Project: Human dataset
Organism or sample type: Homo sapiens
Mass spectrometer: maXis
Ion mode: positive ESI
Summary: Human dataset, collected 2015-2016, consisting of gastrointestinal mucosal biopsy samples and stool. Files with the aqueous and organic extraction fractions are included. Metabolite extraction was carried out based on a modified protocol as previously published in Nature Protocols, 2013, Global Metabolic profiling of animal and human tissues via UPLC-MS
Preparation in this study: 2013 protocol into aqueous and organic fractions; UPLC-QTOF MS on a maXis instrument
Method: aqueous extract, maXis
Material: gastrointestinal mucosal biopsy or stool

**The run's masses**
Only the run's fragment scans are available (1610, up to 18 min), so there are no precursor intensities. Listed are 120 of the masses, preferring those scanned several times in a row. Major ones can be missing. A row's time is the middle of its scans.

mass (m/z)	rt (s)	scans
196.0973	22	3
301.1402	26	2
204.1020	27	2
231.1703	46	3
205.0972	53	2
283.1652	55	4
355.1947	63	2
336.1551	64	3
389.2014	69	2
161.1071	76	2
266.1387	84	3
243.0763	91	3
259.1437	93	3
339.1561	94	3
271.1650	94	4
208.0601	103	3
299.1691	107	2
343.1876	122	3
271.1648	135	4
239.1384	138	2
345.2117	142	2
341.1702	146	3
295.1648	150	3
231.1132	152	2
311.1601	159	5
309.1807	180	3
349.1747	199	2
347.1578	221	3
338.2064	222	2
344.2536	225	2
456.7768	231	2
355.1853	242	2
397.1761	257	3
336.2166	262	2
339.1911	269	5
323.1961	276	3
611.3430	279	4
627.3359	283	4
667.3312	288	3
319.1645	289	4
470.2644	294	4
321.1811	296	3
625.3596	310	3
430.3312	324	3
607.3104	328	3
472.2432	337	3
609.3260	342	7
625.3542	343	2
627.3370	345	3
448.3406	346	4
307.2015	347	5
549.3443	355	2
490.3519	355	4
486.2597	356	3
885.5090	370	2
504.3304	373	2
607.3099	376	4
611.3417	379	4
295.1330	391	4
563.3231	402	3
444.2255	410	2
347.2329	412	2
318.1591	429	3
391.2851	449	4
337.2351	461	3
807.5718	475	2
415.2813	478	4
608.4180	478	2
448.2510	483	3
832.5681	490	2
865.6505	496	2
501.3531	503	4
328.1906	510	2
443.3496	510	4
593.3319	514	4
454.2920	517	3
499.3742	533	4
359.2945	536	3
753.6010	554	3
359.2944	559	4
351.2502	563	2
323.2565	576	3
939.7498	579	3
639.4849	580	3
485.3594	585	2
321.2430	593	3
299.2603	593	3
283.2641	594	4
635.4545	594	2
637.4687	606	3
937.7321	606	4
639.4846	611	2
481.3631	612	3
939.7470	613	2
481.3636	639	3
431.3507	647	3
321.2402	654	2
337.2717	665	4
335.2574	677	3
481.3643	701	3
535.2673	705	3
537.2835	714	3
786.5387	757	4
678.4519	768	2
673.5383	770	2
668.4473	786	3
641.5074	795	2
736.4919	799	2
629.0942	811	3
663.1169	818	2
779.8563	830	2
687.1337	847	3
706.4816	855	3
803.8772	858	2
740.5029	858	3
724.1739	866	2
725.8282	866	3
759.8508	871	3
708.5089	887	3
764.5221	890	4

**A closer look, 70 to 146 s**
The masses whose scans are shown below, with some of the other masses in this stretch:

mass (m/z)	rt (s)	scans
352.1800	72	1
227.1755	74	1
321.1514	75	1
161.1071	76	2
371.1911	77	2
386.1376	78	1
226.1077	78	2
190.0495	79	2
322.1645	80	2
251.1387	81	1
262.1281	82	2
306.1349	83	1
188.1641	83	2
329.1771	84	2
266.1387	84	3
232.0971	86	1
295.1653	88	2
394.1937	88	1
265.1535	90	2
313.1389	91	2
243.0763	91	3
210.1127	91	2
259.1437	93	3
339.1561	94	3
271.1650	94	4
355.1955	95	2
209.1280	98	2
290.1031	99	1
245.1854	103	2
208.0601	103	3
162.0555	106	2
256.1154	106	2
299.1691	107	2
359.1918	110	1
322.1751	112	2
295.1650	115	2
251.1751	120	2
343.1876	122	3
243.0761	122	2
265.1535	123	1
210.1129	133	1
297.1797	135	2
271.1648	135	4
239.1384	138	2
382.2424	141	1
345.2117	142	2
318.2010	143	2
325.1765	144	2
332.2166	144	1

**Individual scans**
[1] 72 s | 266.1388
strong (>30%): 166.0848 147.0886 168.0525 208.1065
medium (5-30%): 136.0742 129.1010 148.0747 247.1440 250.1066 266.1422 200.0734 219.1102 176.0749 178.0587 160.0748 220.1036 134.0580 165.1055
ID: Best ion formula, uncertain: C14H20NO4+.

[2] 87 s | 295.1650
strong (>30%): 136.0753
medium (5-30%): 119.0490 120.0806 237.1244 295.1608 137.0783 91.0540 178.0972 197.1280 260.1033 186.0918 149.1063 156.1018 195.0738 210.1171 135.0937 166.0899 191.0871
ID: Likely formula C15H22N2O4 ([M+H]+, ion C15H23N2O4+). Class: Carboxylic acids and derivatives.
Peak assignments: 237.1244 C12H17N2O3+ (loss of C3H6O); 197.1280 C10H17N2O2+ (loss of C5H6O2); 186.0918 C12H12NO+; 156.1018 C8H14NO2+ (loss of C7H9NO2); 149.1063 C9H13N2+ (loss of C6H10O4); 136.0753 C8H10NO+ (loss of C7H13NO3); 120.0806 C8H10N+ (loss of C7H13NO4); 119.0490 C8H7O+ (loss of C7H16N2O3); 91.0540 C7H7+

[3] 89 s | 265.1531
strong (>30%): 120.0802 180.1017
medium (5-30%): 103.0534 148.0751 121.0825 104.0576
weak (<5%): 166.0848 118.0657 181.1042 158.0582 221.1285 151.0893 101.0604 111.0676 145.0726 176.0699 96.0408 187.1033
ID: Likely formula C14H20N2O3 ([M+H]+, ion C14H21N2O3+). A better scan would help confirm this.
Peak assignments: 180.1017 C10H14NO2+ (loss of C4H7NO); 148.0751 C9H10NO+ (loss of C5H11NO2); 120.0802 C8H10N+ (loss of C6H11NO3); 118.0657 C8H8N+ (loss of C6H13NO3); 103.0534 C8H7+ (loss of C6H14N2O3)

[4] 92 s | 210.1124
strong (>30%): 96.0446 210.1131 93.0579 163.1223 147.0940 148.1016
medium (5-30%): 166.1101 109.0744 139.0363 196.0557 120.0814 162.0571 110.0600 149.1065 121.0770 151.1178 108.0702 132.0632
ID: Likely formula C11H15NO3 ([M+H]+, ion C11H16NO3+). Some main peaks are unassigned, so the spectrum may be mixed.

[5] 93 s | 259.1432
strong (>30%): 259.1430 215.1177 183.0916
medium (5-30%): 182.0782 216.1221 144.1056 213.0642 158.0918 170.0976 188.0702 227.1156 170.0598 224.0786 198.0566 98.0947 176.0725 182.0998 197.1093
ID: Best ion formula, uncertain: C15H19N2O2+.

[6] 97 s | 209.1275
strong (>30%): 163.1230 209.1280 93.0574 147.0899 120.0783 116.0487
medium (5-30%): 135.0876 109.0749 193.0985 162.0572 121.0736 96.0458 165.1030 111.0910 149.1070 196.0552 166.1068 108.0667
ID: Best ion formula, uncertain: C11H17N2O2+.

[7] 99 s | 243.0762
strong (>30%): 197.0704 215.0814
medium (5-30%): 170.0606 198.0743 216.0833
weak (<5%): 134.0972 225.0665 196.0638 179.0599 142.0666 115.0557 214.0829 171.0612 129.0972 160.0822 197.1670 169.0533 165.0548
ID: Likely formula C13H10N2O3 ([M+H]+, ion C13H11N2O3+).
Candidates for C13H10N2O3 [M+H]+, with the chance of each: Cc1nc(C(=O)O)cc2c1[nH]c1ccc(O)cc12 (in silico) (0.08); 5-(6-hydroxy-1H-indol-3-yl)-1H-pyrrole-2-carboxylic acid, O=C(O)c1ccc(-c2c[nH]c3cc(O)ccc23)[nH]1 (0.04); Cc1nc(C(=O)O)cc2c1[nH]c1cc(O)ccc12 (in silico) (0.03); 5-(4-hydroxy-1H-indol-3-yl)-1H-pyrrole-2-carboxylic acid, O=C(O)c1ccc(-c2c[nH]c3cccc(O)c23)[nH]1 (0.03); something else (0.82)
Peak assignments: 215.0814 C12H11N2O2+ (loss of CO); 197.0704 C12H9N2O+ (loss of CH2O2); 170.0606 C11H8NO+ (loss of C2H3NO2)

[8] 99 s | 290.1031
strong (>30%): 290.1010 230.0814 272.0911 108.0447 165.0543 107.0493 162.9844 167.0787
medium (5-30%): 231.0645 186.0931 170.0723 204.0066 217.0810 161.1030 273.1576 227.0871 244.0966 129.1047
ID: Likely formula C15H15NO5 ([M+H]+, ion C15H16NO5+).

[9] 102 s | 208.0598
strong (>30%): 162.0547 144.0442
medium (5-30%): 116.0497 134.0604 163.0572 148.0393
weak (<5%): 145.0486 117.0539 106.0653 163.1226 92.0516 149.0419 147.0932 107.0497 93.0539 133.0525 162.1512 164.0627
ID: Likely formula C10H9NO4 ([M+H]+, ion C10H10NO4+). Class: Indoles and derivatives.
Candidates for C10H9NO4 [M+H]+, with the chance of each: 2-(7-hydroxy-2-oxo-1,3-dihydroindol-3-yl)acetic acid, O=C(O)CC1C(=O)Nc2c(O)cccc21 (0.14); 2-(6-hydroxy-2-oxo-1,3-dihydroindol-3-yl)acetic acid, O=C(O)CC1C(=O)Nc2cc(O)ccc21 (0.05); 2-(5-hydroxy-2-oxo-1,3-dihydroindol-3-yl)acetic acid, O=C(O)CC1C(=O)Nc2ccc(O)cc21 (in silico) (0.03); something else (0.78)
Peak assignments: 162.0547 C9H8NO2+ (loss of CH2O2); 148.0393 C8H6NO2+ (loss of C2H4O2); 144.0442 C9H6NO+ (loss of CH2O2 + H2O); 134.0604 C8H8NO+ (loss of C2H2O3); 116.0497 C8H6N+ (loss of C2H4O4)

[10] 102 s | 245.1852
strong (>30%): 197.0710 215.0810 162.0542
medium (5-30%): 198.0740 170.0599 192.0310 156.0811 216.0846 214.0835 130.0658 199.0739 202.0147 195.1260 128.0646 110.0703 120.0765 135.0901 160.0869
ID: Unknown.

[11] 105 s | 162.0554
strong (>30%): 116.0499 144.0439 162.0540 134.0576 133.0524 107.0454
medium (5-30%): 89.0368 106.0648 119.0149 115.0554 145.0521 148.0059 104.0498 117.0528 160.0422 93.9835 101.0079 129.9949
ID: The ion is C9H8NO2+. May be an in-source fragment.

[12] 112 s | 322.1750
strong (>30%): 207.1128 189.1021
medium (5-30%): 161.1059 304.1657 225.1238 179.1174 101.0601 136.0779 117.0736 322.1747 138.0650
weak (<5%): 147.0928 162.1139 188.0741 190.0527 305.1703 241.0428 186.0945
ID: Tentative formulas, best first: C16H24N3O4+ 0.40. Losses from the precursor: H2O to 304.1657. Fragments with one fitting formula: 101.0601 C5H9O2+.

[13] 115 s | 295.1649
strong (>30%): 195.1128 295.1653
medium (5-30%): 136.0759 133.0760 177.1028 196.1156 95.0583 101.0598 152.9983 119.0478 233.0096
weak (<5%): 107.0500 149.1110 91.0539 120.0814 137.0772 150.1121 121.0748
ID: The ion is C15H23N2O4+.
Peak assignments: 295.1653 C15H23N2O4+ precursor; 195.1128 C10H15N2O2+ (loss of C5H8O2); 177.1028 C10H13N2O+ (loss of C5H10O3); 150.1121 C6H16NO3+ (loss of C9H7NO); 136.0759 C8H10NO+ (loss of C7H13NO3); 133.0760 C8H9N2+ (loss of C7H14O4); 120.0814 C8H10N+ (loss of C7H13NO4); 107.0500 C7H7O+ (loss of C8H16N2O3); 101.0598 C5H9O2+ (loss of C10H14N2O2); 91.0539 C7H7+

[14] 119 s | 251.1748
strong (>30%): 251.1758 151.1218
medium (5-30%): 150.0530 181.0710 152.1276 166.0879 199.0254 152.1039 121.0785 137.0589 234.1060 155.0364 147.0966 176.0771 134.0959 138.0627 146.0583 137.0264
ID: Best ion formula, uncertain: C14H23N2O2+. A better scan would help confirm this.

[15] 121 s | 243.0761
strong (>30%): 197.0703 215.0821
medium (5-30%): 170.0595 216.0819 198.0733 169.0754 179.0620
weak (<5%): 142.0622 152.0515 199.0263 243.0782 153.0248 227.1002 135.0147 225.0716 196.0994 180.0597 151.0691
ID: Tentative formulas, best first: C13H11N2O3+ 0.95. The first would be C13H10N2O3 as [M+H]+. Assuming C13H11N2O3+: assigned ions: 215.0821 C12H11N2O2+, 197.0703 C12H9N2O+, 170.0595 C11H8NO+, 169.0754 C11H9N2+. Losses from the precursor: CO to 215.0821, CH2O2 to 197.0703.

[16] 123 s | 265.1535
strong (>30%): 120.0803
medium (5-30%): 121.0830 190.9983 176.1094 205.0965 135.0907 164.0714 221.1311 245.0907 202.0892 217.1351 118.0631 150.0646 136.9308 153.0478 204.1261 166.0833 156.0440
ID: Best ion formula, uncertain: C14H21N2O3+. A better scan would help confirm this. Some main peaks are unassigned, so the spectrum may be mixed.

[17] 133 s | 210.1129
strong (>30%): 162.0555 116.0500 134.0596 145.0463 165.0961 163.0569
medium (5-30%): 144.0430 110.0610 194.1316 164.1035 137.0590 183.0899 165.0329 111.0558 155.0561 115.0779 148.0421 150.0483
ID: The ion is C11H16NO3+. Some main peaks are unassigned, so the spectrum may be mixed.

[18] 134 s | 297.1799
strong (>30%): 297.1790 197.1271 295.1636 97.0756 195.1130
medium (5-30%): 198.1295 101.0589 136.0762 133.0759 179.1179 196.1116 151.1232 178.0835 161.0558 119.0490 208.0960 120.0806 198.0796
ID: Best ion formula, uncertain: C15H25N2O4+. A better scan would help confirm this.
Peak assignments: 297.1790 C15H25N2O4+ precursor; 208.0960 C11H14NO3+ (loss of C4H11NO); 196.1116 C14H14N+; 195.1130 C10H15N2O2+ (loss of C5H10O2); 179.1179 C10H15N2O+ (loss of C5H10O3); 161.0558 C5H9N2O4+ (loss of C10H16); 151.1232 C9H15N2+ (loss of C6H10O4); 136.0762 C8H10NO+ (loss of C7H15NO3); 133.0759 C8H9N2+ (loss of C7H16O4); 120.0806 C8H10N+ (loss of C7H15NO4); 119.0490 C8H7O+ (loss of C7H18N2O3); 101.0589 C5H9O2+ (loss of C10H16N2O2); 97.0756 C5H9N2+

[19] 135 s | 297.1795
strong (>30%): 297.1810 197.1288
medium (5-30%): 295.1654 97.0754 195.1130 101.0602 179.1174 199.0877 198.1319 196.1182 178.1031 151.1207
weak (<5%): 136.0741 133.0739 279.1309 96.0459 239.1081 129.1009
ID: Best ion formula, uncertain: C15H25N2O4+. A better scan would help confirm this.
Peak assignments: 297.1810 C15H25N2O4+ precursor; 199.0877 C12H11N2O+; 197.1288 C10H17N2O2+ (loss of C5H8O2); 195.1130 C10H15N2O2+ (loss of C5H10O2); 179.1174 C10H15N2O+ (loss of C5H10O3); 101.0602 C5H9O2+ (loss of C10H16N2O2); 97.0754 C5H9N2+

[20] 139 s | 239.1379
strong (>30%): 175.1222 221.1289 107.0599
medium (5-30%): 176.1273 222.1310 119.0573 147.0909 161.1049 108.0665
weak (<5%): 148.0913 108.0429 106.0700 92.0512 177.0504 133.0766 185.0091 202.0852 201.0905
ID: Likely formula C12H18N2O3 ([M+H]+, ion C12H19N2O3+).
Peak assignments: 221.1289 C12H17N2O2+ (loss of H2O); 175.1222 C11H15N2+ (loss of CH2O2 + H2O); 147.0909 C9H11N2+ (loss of C3H8O3); 107.0599 C6H7N2+ (loss of C6H12O3)

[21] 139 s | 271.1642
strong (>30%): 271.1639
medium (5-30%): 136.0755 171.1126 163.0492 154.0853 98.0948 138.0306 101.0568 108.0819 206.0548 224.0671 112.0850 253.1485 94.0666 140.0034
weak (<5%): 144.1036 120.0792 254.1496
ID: Best ion formula, uncertain: C13H23N2O4+. A better scan would help confirm this.

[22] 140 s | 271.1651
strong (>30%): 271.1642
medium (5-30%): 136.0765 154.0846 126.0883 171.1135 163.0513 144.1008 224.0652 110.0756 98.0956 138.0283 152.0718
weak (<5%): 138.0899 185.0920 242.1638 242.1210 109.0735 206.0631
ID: Best ion formula, uncertain: C13H23N2O4+. A better scan would help confirm this.

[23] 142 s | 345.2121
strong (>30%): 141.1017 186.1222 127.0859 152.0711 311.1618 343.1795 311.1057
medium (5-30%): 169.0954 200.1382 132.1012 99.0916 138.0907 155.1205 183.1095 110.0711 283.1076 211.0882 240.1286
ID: Fragments with one fitting formula: 152.0711 C8H10NO2+, 99.0916 C5H11N2+.

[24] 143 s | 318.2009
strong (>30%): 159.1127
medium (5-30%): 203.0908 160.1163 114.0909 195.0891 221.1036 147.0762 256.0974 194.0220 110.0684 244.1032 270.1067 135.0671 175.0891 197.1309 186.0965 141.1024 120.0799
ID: Likely formula C14H27N3O5 ([M+H]+, ion C14H28N3O5+). A better scan would help confirm this.
Candidates for C14H27N3O5 [M+H]+, with the chance of each: Ser-Val-Leu, CC(C)CC(NC(=O)C(NC(=O)C(N)CO)C(C)C)C(=O)O (0.06); Ser-Val-Ile, CCC(C)C(NC(=O)C(NC(=O)C(N)CO)C(C)C)C(=O)O (0.04); Val-Ser-Ile, CCC(C)C(NC(=O)C(CO)NC(=O)C(N)C(C)C)C(=O)O (0.03); something else (0.87)
Peak assignments: 203.0908 C9H15O5+ (loss of C5H13N3); 159.1127 C7H15N2O2+ (loss of C7H13NO3); 147.0762 C5H11N2O3+ (loss of C9H17NO2); 141.1024 C7H13N2O+ (loss of C7H15NO4); 120.0799 C8H10N+; 114.0909 C6H12NO+

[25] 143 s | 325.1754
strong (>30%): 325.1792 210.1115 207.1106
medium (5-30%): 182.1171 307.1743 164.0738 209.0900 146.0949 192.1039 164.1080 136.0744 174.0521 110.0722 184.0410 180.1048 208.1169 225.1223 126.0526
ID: Tentative formulas, best first: C16H25N2O5+ 0.08.

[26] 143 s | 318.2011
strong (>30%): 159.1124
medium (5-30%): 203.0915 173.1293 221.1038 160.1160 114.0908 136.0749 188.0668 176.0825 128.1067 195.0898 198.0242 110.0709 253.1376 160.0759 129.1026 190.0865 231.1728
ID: Best ion formula, uncertain: C14H28N3O5+. Class: Carboxylic acids and derivatives.
Peak assignments: 221.1038 C12H15NO3+•; 203.0915 C9H15O5+ (loss of C5H13N3); 190.0865 C11H12NO2+; 188.0668 C6H10N3O4+ (loss of C8H18O); 173.1293 C8H17N2O2+ (loss of C6H11NO3); 160.0759 C10H10NO+; 159.1124 C7H15N2O2+ (loss of C7H13NO3); 136.0749 C8H10NO+; 129.1026 C6H13N2O+ (loss of C8H15NO4); 128.1067 C7H14NO+ (loss of C7H14N2O4); 114.0908 C6H12NO+; 110.0709 C5H8N3+

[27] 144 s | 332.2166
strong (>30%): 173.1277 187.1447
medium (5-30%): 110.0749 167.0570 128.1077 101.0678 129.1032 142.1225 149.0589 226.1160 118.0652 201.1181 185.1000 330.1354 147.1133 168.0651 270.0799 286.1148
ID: Fragments with one fitting formula: 128.1077 C7H14NO+, 118.0652 C8H8N+.

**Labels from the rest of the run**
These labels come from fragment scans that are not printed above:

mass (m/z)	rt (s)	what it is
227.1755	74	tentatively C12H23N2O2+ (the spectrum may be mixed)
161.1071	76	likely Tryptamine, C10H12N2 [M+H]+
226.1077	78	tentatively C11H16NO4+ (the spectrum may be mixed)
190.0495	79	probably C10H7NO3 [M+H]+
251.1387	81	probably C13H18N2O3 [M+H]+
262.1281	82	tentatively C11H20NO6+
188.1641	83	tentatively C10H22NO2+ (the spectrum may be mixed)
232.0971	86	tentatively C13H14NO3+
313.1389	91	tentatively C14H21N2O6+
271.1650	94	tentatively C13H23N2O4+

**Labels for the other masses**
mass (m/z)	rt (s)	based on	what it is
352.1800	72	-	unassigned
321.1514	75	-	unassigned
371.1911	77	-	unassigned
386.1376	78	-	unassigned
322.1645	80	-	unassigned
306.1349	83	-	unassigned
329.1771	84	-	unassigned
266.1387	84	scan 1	tentatively C14H20NO4+
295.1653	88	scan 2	probably C15H22N2O4 [M+H]+
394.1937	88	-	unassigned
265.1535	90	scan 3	probably C14H20N2O3 [M+H]+
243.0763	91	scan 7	probably C13H10N2O3 [M+H]+
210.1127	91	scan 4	probably C11H15NO3 [M+H]+ (the spectrum may be mixed)
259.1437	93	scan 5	tentatively C15H19N2O2+
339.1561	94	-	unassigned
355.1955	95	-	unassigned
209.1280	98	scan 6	tentatively C11H17N2O2+
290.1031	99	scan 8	probably C15H15NO5 [M+H]+
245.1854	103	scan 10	unassigned
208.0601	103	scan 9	probably C10H9NO4 [M+H]+
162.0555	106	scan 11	probably C9H8NO2+
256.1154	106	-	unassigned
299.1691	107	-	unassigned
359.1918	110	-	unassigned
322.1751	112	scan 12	unassigned
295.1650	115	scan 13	C15H23N2O4+
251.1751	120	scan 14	tentatively C14H23N2O2+
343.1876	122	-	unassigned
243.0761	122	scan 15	unassigned
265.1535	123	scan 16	tentatively C14H21N2O3+ (the spectrum may be mixed)
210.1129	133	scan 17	probably C11H16NO3+ (the spectrum may be mixed)
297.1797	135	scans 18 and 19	tentatively C15H25N2O4+
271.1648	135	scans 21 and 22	tentatively C13H23N2O4+
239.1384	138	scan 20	probably C12H18N2O3 [M+H]+
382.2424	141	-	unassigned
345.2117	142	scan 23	unassigned
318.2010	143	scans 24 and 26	probably C14H27N3O5 [M+H]+
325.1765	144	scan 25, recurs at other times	unassigned (perhaps background, or a peak's tail)
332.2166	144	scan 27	unassigned